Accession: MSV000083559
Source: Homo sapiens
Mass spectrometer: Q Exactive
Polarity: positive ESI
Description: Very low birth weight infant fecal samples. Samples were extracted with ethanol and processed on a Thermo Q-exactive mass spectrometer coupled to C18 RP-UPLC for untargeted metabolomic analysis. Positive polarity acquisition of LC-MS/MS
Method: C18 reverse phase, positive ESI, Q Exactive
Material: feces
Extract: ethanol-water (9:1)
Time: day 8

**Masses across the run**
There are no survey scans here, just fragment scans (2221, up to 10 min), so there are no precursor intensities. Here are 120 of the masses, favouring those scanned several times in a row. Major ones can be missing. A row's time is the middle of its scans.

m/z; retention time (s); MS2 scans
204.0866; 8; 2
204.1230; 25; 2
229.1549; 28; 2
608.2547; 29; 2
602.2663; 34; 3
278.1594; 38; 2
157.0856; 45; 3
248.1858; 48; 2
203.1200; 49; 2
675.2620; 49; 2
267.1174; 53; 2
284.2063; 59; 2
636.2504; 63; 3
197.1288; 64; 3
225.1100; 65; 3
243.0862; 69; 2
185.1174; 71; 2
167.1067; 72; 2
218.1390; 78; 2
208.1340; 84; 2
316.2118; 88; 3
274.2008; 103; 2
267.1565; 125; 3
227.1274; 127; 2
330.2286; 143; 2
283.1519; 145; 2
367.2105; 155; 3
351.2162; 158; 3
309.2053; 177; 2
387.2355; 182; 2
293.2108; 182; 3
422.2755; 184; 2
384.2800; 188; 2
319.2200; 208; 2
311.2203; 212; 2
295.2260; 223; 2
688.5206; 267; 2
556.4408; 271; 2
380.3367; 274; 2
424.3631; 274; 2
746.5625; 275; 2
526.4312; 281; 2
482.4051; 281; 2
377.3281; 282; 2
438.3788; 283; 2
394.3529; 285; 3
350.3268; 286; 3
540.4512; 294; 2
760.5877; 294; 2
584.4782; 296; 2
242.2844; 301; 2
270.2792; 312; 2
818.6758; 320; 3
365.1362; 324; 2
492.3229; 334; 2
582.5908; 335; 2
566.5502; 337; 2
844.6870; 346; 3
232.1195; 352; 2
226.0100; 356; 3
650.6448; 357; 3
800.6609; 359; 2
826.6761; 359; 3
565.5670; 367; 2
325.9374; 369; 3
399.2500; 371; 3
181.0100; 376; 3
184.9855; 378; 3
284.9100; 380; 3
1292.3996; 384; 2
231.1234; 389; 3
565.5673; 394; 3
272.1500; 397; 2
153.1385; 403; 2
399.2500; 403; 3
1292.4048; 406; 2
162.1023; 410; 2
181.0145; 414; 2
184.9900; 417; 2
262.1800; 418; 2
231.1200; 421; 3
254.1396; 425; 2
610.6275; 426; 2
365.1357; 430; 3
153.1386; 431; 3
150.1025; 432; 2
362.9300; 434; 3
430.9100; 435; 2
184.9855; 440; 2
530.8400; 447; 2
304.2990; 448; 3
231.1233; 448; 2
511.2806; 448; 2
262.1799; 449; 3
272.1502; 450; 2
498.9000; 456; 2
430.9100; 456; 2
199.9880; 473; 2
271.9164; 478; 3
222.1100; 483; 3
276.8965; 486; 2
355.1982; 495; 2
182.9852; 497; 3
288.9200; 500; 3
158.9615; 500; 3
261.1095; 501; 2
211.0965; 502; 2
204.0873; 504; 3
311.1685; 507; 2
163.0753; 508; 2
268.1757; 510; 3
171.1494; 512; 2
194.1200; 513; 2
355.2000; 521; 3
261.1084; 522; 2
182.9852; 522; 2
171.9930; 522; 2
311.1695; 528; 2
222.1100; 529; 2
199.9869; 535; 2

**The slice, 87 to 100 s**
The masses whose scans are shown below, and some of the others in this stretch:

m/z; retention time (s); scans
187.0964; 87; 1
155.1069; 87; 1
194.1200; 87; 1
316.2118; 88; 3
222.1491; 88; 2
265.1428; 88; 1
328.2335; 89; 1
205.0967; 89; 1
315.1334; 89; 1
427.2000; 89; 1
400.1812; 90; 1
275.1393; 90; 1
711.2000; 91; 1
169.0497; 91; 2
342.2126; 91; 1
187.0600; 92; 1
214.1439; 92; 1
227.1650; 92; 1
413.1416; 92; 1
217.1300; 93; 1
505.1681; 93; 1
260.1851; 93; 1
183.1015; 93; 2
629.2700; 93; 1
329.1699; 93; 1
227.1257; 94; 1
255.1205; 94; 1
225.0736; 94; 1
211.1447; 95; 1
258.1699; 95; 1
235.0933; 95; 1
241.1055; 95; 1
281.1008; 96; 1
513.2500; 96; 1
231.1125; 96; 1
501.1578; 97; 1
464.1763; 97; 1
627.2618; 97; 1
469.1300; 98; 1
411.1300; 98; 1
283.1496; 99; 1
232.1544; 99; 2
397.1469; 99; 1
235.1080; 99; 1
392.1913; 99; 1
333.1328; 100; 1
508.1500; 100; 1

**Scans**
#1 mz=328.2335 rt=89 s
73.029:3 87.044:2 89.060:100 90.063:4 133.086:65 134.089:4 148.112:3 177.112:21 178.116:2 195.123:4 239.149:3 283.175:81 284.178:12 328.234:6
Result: [M+NH4]+ of C14H30O7; best candidate, uncertain: CCOCCOCCOCCOCCOCCOCCO. Confidence 0.62.
Peak assignments:
328.234 C14H34NO7+ precursor
283.175 C12H27O7+ (loss of C2H7N)
177.112 C8H17O4+
133.086 C6H13O3+
89.060 C4H9O2+
Possible structures for C14H30O7 [M+NH4]+ (probability):
62% CCOCCOCCOCCOCCOCCOCCO
38% not listed

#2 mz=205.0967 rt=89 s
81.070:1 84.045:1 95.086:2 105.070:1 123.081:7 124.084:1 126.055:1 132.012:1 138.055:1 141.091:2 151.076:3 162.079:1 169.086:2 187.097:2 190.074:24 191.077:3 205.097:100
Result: Ion C11H13N2O2+, likely [M+H]+ of C11H12N2O2; structure open. Confidence 0.72.
Peak assignments:
205.097 C11H13N2O2+ precursor
190.074 C10H10N2O2+•
151.076 C9H11O2+ (loss of C2H2N2)
123.081 C8H11O+ (loss of C3H2N2O)
95.086 C7H11+ (loss of C4H2N2O2)
81.070 C6H9+ (loss of C5H4N2O2)

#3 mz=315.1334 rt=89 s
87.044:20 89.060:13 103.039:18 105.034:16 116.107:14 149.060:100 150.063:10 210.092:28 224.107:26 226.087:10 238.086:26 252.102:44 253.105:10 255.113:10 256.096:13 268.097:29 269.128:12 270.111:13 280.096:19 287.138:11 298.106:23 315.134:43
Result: Best ion formula, uncertain: C17H19N2O4+. Confidence 0.63.
Peak assignments:
315.134 C17H19N2O4+ precursor
298.106 C17H16NO4+ (loss of NH3)
287.138 C16H19N2O3+ (loss of CO)
280.096 C17H14NO3+ (loss of H2O + NH3)
270.111 C16H16NO3+ (loss of CH3NO)
269.128 C16H17N2O2+ (loss of CH2O2)
268.097 C16H14NO3+ (loss of CH5NO)
256.096 C15H14NO3+ (loss of C2H5NO)
255.113 C15H15N2O2+ (loss of C2H4O2)
252.102 C16H14NO2+ (loss of CH5NO2)
238.086 C15H12NO2+ (loss of C2H7NO2)
226.087 C14H12NO2+ (loss of C3H7NO2)
224.107 C15H14NO+ (loss of C2H5NO3)
210.092 C14H12NO+ (loss of C3H7NO3)
149.060 C9H9O2+ (loss of C8H10N2O2)
105.034 C7H5O+
103.039 C4H7O3+
87.044 C4H7O2+

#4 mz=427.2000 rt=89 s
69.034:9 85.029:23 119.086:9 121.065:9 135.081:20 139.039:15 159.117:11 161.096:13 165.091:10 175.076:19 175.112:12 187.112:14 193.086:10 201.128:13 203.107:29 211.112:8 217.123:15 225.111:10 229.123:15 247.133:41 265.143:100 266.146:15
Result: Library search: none. Formula candidates: C20H32N2O6P+ 0.10. Small ions: 159.117 C12H15+, 119.086 C9H11+, 85.029 C4H5O2+.

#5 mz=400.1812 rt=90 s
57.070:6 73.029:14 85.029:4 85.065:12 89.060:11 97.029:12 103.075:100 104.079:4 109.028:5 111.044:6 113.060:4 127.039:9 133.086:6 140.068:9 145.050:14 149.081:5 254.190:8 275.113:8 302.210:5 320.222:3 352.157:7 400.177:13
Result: Best ion formula, uncertain: C15H30NO11+. Confidence 0.71.
Peak assignments:
275.113 C12H19O7+
149.081 C6H13O4+
145.050 C6H9O4+
133.086 C6H13O3+
127.039 C6H7O3+
111.044 C6H7O2+
109.028 C6H5O2+
103.075 C5H11O2+
97.029 C5H5O2+
89.060 C4H9O2+
85.065 C5H9O+
73.029 C3H5O2+
57.070 C4H9+
Possible structures for C15H26O11 [M+NH4]+ (probability):
17% C=CCOC1C(OC2(CO)OC(CO)C(O)C2O)OC(CO)C(O)C1O
8% C=CCOC1OC(CO)C(OC2OC(CO)C(O)C(O)C2O)C(O)C1O
7% CC=COCC1OC(OC2(CO)OC(CO)C(O)C2O)C(O)C(O)C1O
4% C=CCOCC1OC(OC2(CO)OC(CO)C(O)C2O)C(O)C(O)C1O
64% not listed

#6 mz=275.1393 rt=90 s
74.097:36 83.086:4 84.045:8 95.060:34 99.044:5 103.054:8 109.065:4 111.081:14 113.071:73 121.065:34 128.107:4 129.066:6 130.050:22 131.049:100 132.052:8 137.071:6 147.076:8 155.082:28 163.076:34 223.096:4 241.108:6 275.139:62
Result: Ion C15H19N2O3+, likely [M+H]+ of C15H18N2O3; structure open. Confidence 0.84.
Peak assignments:
275.139 C15H19N2O3+ precursor
163.076 C10H11O2+ (loss of C5H8N2O)
155.082 C7H11N2O2+ (loss of C8H8O)
147.076 C5H11N2O3+ (loss of C10H8)
137.071 C7H9N2O+ (loss of C8H10O2)
131.049 C9H7O+ (loss of C6H12N2O2)
130.050 C5H8NO3+ (loss of C10H11N)
129.066 C5H9N2O2+ (loss of C10H10O)
121.065 C8H9O+ (loss of C7H10N2O2)
113.071 C5H9N2O+ (loss of C10H10O2)
111.081 C7H11O+ (loss of C8H8N2O2)
109.065 C7H9O+ (loss of C8H10N2O2)
103.054 C8H7+ (loss of C7H12N2O3)
99.044 C5H7O2+ (loss of C10H12N2O)
95.060 C5H7N2+ (loss of C10H12O3)
84.045 C4H6NO+ (loss of C11H13NO2)
83.086 C6H11+ (loss of C9H8N2O3)
74.097 C4H12N+
Possible structures for C15H18N2O3 [M+H]+ (probability):
13% COc1cc(C=CCOCCc2cnc[nH]2)ccc1O (in silico)
87% not listed

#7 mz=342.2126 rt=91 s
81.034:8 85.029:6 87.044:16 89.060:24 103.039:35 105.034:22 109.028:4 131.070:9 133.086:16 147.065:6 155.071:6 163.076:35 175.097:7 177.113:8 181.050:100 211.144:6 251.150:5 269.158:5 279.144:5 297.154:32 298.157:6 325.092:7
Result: Ion C14H32NO8+, likely [M+NH4]+ of C14H28O8; structure open. Confidence 0.86.
Peak assignments:
297.154 C12H25O8+ (loss of C2H7N)
279.144 C12H23O7+
269.158 C11H25O7+ (loss of C3H7NO)
251.150 C11H23O6+ (loss of C3H9NO2)
181.050 C9H9O4+
177.113 C8H17O4+ (loss of C6H15NO4)
175.097 C8H15O4+
163.076 C10H11O2+
155.071 C8H11O3+
147.065 C6H11O4+
133.086 C6H13O3+
131.070 C6H11O3+
109.028 C6H5O2+
105.034 C7H5O+
103.039 C4H7O3+
89.060 C4H9O2+
87.044 C4H7O2+
85.029 C4H5O2+
81.034 C5H5O+
Possible structures for C14H28O8 [M+NH4]+ (probability):
12% CCOC(=O)COCCOCCOCCOCCOCCO
88% not listed

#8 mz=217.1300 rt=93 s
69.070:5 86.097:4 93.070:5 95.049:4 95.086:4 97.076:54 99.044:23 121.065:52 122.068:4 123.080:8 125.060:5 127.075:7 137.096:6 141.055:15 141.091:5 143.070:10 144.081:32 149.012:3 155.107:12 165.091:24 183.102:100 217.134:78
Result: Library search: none. No confident formula. Small ions: 97.076 C5H9N2+, 93.070 C7H9+.

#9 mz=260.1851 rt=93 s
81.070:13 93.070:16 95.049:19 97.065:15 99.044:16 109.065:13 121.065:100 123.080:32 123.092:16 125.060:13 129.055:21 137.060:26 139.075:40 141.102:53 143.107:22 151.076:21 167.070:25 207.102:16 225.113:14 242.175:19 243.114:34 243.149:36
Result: Best ion formula, uncertain: C13H26NO4+. Confidence 0.83.
Peak assignments:
242.175 C13H24NO3+ (loss of H2O)
143.107 C8H15O2+ (loss of C5H11NO2)
139.075 C8H11O2+
137.060 C8H9O2+
129.055 C6H9O3+ (loss of C7H17NO)
125.060 C7H9O2+
123.080 C8H11O+
121.065 C8H9O+
109.065 C7H9O+
99.044 C5H7O2+ (loss of C8H19NO2)
97.065 C6H9O+ (loss of C7H17NO3)
95.049 C6H7O+
93.070 C7H9+
81.070 C6H9+ (loss of C7H17NO4)

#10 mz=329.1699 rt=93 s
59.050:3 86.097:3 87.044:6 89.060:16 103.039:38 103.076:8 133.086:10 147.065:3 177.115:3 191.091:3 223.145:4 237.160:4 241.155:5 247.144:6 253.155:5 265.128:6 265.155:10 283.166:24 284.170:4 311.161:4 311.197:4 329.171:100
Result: Best ion formula, uncertain: C15H25N2O6+. Confidence 0.59.
Peak assignments:
329.171 C15H25N2O6+ precursor
311.161 C15H23N2O5+ (loss of H2O)
283.166 C14H23N2O4+ (loss of CH2O2)
265.155 C14H21N2O3+ (loss of CH2O2 + H2O)
253.155 C13H21N2O3+ (loss of C2H4O3)
247.144 C14H19N2O2+
241.155 C12H21N2O3+ (loss of C3H4O3)
237.160 C13H21N2O2+ (loss of C2H4O4)
223.145 C12H19N2O2+ (loss of C3H6O4)
191.091 C8H15O5+ (loss of C7H10N2O)
147.065 C6H11O4+ (loss of C9H14N2O2)
133.086 C6H13O3+ (loss of C9H12N2O3)
103.076 C5H11O2+
103.039 C4H7O3+
89.060 C4H9O2+
87.044 C4H7O2+
86.097 C5H12N+
59.050 C3H7O+
Possible structures (probability):
9% COC(=O)OCCN(CCOC(=O)OC)c1cccc(C)c1 as [M+NH4]+
3% CCCN1C(=O)N(CCC)C(CCC(=O)O)(CCC(=O)O)C1=O as [M+H]+
88% not listed

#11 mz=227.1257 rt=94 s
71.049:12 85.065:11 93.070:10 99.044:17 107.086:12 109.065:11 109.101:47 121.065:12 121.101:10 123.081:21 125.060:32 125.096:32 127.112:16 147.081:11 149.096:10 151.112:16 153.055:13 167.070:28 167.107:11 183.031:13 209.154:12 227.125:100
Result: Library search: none. Formula candidates: C10H20NaO4+ 0.14.

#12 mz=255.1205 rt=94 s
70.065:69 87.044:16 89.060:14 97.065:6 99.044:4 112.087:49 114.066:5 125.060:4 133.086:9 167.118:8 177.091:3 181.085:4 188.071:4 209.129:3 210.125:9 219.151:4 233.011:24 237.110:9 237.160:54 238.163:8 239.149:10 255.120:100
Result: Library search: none. No confident formula. Losses from the precursor: H2O to 237.110. Small ions: 89.060 C4H9O2+, 87.044 C4H7O2+, 70.065 C4H8N+. Commonly read as 89.060 (polyethylene glycol unit), 70.065 (proline immonium), though other structures fit.

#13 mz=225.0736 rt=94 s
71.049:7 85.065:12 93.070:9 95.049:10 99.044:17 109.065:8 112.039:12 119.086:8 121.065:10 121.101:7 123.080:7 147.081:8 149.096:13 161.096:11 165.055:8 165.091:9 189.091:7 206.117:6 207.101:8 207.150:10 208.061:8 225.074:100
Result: Ion C9H14NaO5+, likely [M+Na]+ of C9H14O5; structure open. This scan alone may not settle the call. Confidence 0.72.
Peak assignments:
225.074 C9H14NaO5+ precursor
165.055 C9H9O3+
123.080 C8H11O+ (loss of CH3NaO4)
121.065 C8H9O+
109.065 C7H9O+ (loss of C2H5NaO4)
99.044 C5H7O2+ (loss of C4H7NaO3)
95.049 C6H7O+ (loss of C3H7NaO4)
93.070 C7H9+ (loss of C2H5NaO5)
85.065 C5H9O+ (loss of C4H5NaO4)
71.049 C4H7O+ (loss of C5H7NaO4)

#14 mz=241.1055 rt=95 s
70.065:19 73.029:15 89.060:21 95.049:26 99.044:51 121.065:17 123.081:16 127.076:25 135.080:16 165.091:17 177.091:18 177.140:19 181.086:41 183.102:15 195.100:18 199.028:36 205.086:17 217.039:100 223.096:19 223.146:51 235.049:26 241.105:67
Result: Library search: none. No confident formula. Losses from the precursor: CH2O2 to 195.100, C2H4O2 to 181.086. Small ions: 89.060 C4H9O2+, 73.029 C3H5O2+, 70.065 C4H8N+. Commonly read as 89.060 (polyethylene glycol unit), 70.065 (proline immonium), though other structures fit.

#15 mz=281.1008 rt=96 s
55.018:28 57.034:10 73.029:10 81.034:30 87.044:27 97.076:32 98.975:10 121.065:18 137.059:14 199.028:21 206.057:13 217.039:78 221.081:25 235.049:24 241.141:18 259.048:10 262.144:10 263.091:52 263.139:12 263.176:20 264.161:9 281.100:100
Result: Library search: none. Formula candidates: C9H18ClN4O4+ 0.09. Losses from the precursor: H2O to 263.091, C2H4O2 to 221.081. Small ions: 97.076 C5H9N2+, 87.044 C4H7O2+, 73.029 C3H5O2+, 57.034 C3H5O+, 55.018 C3H3O+.

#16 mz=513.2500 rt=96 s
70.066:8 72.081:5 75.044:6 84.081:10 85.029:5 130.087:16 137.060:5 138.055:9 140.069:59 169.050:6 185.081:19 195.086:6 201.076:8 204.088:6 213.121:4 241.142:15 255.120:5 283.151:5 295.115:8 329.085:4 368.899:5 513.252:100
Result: Best ion formula, uncertain: C22H37N6O6S+. Another ion of the same compound would help confirm this. Confidence 0.50.
Peak assignments:
513.252 C22H37N6O6S+ precursor
241.142 C9H17N6O2+
195.086 C7H15O6+
140.069 C5H8N4O+•
138.055 C7H8NO2+
130.087 C6H12NO2+
85.029 C4H5O2+
84.081 C5H10N+
75.044 C3H7O2+
72.081 C4H10N+
70.066 C4H8N+

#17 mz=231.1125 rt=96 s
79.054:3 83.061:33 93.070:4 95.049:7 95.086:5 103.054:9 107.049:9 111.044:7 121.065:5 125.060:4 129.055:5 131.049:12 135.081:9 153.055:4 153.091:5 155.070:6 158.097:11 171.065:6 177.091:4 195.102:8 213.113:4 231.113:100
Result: Ion C13H15N2O2+, likely [M+H]+ of C13H14N2O2; structure open. Confidence 0.96.
Peak assignments:
231.113 C13H15N2O2+ precursor
177.091 C11H13O2+ (loss of C2H2N2)
158.097 C11H12N+ (loss of C2H3NO2)
153.091 C9H13O2+ (loss of C4H2N2)
135.081 C9H11O+ (loss of C4H4N2O)
131.049 C9H7O+ (loss of C4H8N2O)
125.060 C7H9O2+ (loss of C6H6N2)
121.065 C8H9O+ (loss of C5H6N2O)
111.044 C6H7O2+ (loss of C7H8N2)
107.049 C7H7O+ (loss of C6H8N2O)
103.054 C8H7+ (loss of C5H8N2O2)
95.086 C7H11+ (loss of C6H4N2O2)
95.049 C6H7O+ (loss of C7H8N2O)
93.070 C7H9+ (loss of C6H6N2O2)
83.061 C4H7N2+ (loss of C9H8O2)
79.054 C6H7+ (loss of C7H8N2O2)
Possible structures for C13H14N2O2 [M+H]+ (probability):
13% 2-(4-methylimidazol-1-yl)-3-phenylpropanoic acid, Cc1cn(C(Cc2ccccc2)C(=O)O)cn1
7% 2-(2-methylimidazol-1-yl)-3-phenylpropanoic acid, Cc1nccn1C(Cc1ccccc1)C(=O)O
5% 2-(5-methylimidazol-1-yl)-3-phenylpropanoic acid, Cc1cncn1C(Cc1ccccc1)C(=O)O
75% not listed

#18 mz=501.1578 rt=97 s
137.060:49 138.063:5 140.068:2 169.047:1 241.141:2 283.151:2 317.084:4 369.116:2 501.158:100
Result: Tentatively Kelampayoside A, COc1cc(OC2OC(COC3OCC(O)(CO)C3O)C(O)C(O)C2O)cc(OC)c1OC or a related isomer (C20H30O13, [M+Na]+). Confidence 0.61.
Peak assignments:
501.158 C20H30NaO13+ precursor
369.116 C15H22NaO9+ (loss of C5H8O4)
317.084 C11H18NaO9+ (loss of C9H12O4)
137.060 C8H9O2+
Possible structures for C20H30O13 [M+Na]+ (probability):
10% Kelampayoside A, COc1cc(OC2OC(COC3OCC(O)(CO)C3O)C(O)C(O)C2O)cc(OC)c1OC
5% COc1cc(OC2OC(COC3OCC(O)C(O)C3O)C(O)C(O)C2O)cc(OC)c1OC
85% not listed

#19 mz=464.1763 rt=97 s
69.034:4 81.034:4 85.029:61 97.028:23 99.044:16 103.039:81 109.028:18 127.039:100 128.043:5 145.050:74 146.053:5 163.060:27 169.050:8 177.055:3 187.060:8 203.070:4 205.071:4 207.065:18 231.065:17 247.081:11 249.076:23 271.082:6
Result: Tentatively COc1cc(OC2OC(COC(=O)CC(C)(O)CC(=O)O)C(O)C(O)C2O)ccc1O or a related isomer (C19H26O12, [M+NH4]+). Confidence 0.51.
Peak assignments:
271.082 C12H15O7+ (loss of C7H15NO5)
249.076 C13H13O5+
247.081 C10H15O7+
231.065 C13H11O4+
207.065 C11H11O4+
187.060 C8H11O5+
169.050 C8H9O4+
163.060 C6H11O5+
145.050 C6H9O4+
127.039 C6H7O3+
109.028 C6H5O2+
103.039 C4H7O3+
99.044 C5H7O2+
97.028 C5H5O2+
85.029 C4H5O2+
69.034 C4H5O+
Possible structures for C19H26O12 [M+NH4]+ (probability):
28% COc1cc(OC2OC(COC(=O)CC(C)(O)CC(=O)O)C(O)C(O)C2O)ccc1O
72% not listed

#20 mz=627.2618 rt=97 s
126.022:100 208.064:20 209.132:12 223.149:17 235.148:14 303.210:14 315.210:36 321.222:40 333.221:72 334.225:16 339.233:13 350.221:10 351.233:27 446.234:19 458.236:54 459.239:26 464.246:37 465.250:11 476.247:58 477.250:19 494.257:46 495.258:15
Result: Ion C26H47N2O11S2+, likely [M+NH4]+ of C26H43NO11S2; structure open. Confidence 0.81.
Peak assignments:
494.257 C22H40NO11+ (loss of C4H7NS2)
476.247 C22H38NO10+ (loss of C4H9NOS2)
464.246 C25H38NO5S+
208.064 C7H14NO4S+
126.022 C2H8NO3S+

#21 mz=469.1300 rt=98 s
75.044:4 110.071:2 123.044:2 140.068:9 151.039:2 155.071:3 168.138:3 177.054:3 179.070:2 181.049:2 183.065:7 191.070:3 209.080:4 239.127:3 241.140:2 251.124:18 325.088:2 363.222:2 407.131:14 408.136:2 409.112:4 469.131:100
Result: Elutes with scan 19, and together they fit one molecule, C19H26O12, as [M+NH4]+ there and [M+Na]+ here. So this ion is probably C19H26NaO12+.
Peak assignments:
469.131 C19H26NaO12+ precursor
407.131 C18H24NaO9+ (loss of CH2O3)
325.088 C13H18NaO8+ (loss of C6H8O4)
251.124 C12H20NaO4+
241.140 C11H22NaO4+
209.080 C11H13O4+
191.070 C11H11O3+
183.065 C9H11O4+
181.049 C9H9O4+
179.070 C10H11O3+
177.054 C10H9O3+
155.071 C8H11O3+
151.039 C8H7O3+
123.044 C7H7O2+
75.044 C3H7O2+
Possible structures for C19H26O12 [M+Na]+ (probability):
53% COc1cc(OC2OC(COC(=O)CC(C)(O)CC(=O)O)C(O)C(O)C2O)ccc1O
47% not listed

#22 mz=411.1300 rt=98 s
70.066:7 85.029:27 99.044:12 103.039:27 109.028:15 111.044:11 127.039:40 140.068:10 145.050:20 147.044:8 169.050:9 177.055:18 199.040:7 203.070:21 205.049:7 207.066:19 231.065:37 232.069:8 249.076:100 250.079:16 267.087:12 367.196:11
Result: Elutes with scan 19, and together they fit one molecule, C19H26O12, as [M+NH4]+ there and [M+H-2H2O]+ here. The ion is then C19H23O10+.
Peak assignments:
267.087 C13H15O6+ (loss of C6H8O4)
249.076 C13H13O5+ (loss of C6H10O5)
231.065 C13H11O4+ (loss of C6H12O6)
207.066 C11H11O4+
205.049 C11H9O4+
203.070 C12H11O3+
199.040 C12H7O3+
177.055 C10H9O3+
169.050 C8H9O4+
147.044 C9H7O2+
145.050 C6H9O4+
127.039 C6H7O3+
111.044 C6H7O2+
109.028 C6H5O2+
103.039 C4H7O3+
99.044 C5H7O2+
85.029 C4H5O2+

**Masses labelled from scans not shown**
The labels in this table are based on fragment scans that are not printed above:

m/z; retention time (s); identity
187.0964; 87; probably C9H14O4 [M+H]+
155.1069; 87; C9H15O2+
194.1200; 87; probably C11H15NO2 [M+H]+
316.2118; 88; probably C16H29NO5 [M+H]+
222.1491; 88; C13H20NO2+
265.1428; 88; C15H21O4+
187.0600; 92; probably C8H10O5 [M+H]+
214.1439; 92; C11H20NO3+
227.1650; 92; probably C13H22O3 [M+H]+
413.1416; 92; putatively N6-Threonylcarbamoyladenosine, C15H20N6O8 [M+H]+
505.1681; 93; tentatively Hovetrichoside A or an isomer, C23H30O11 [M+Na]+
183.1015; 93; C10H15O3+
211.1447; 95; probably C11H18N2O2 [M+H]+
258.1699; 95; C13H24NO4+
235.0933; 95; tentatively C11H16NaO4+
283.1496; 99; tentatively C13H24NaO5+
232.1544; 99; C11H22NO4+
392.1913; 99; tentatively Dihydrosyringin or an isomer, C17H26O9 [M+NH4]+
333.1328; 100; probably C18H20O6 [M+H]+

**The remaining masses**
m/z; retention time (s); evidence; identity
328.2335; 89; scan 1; tentatively CCOCCOCCOCCOCCOCCOCCO, C14H30O7 [M+NH4]+, usually a lab contaminant
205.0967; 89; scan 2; probably C11H12N2O2 [M+H]+
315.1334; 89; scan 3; tentatively C17H19N2O4+
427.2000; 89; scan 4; unknown
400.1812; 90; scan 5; tentatively C15H30NO11+
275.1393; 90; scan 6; probably C15H18N2O3 [M+H]+
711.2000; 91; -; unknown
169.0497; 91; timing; probably [M+H-H2O]+ of the molecule that gives 187.0600 (C8H10O5)
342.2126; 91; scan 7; probably C14H28O8 [M+NH4]+
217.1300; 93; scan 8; unknown
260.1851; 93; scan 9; tentatively C13H26NO4+
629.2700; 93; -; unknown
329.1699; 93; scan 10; tentatively C15H25N2O6+
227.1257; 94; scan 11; unknown
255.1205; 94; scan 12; unknown
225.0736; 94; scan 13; probably C9H14O5 [M+Na]+
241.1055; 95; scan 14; unknown
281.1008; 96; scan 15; unknown
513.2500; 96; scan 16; tentatively C22H37N6O6S+
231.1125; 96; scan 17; probably C13H14N2O2 [M+H]+
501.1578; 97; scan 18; tentatively Kelampayoside A or an isomer, C20H30O13 [M+Na]+
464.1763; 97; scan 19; tentatively COc1cc(OC2OC(COC(=O)CC(C)(O)CC(=O)O)C(O)C(O)C2O)ccc1O or an isomer, C19H26O12 [M+NH4]+
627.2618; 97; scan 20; probably C26H43NO11S2 [M+NH4]+
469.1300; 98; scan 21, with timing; probably [M+Na]+ of the molecule that gives 464.1763 (C19H26O12)
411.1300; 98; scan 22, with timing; probably [M+H-2H2O]+ of the molecule that gives 464.1763 (C19H26O12)
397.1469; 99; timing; probably [M+Na]+ of the molecule that gives 392.1913 (tentatively Dihydrosyringin or an isomer)
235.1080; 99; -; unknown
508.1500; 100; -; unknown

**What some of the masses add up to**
- At 92 s, 2 masses probably come from one molecule, C8H10O5: 187.0600 [M+H]+ and 169.0497 [M+H-H2O]+.
- At 97 s, 3 masses probably come from one molecule, tentatively COc1cc(OC2OC(COC(=O)CC(C)(O)CC(=O)O)C(O)C(O)C2O)ccc1O or an isomer (C19H26O12): 464.1763 [M+NH4]+, 469.1300 [M+Na]+ and 411.1300 [M+H-2H2O]+.
- At 99 s, 2 masses probably come from one molecule, tentatively Dihydrosyringin or an isomer (C17H26O9): 392.1913 [M+NH4]+ and 397.1469 [M+Na]+.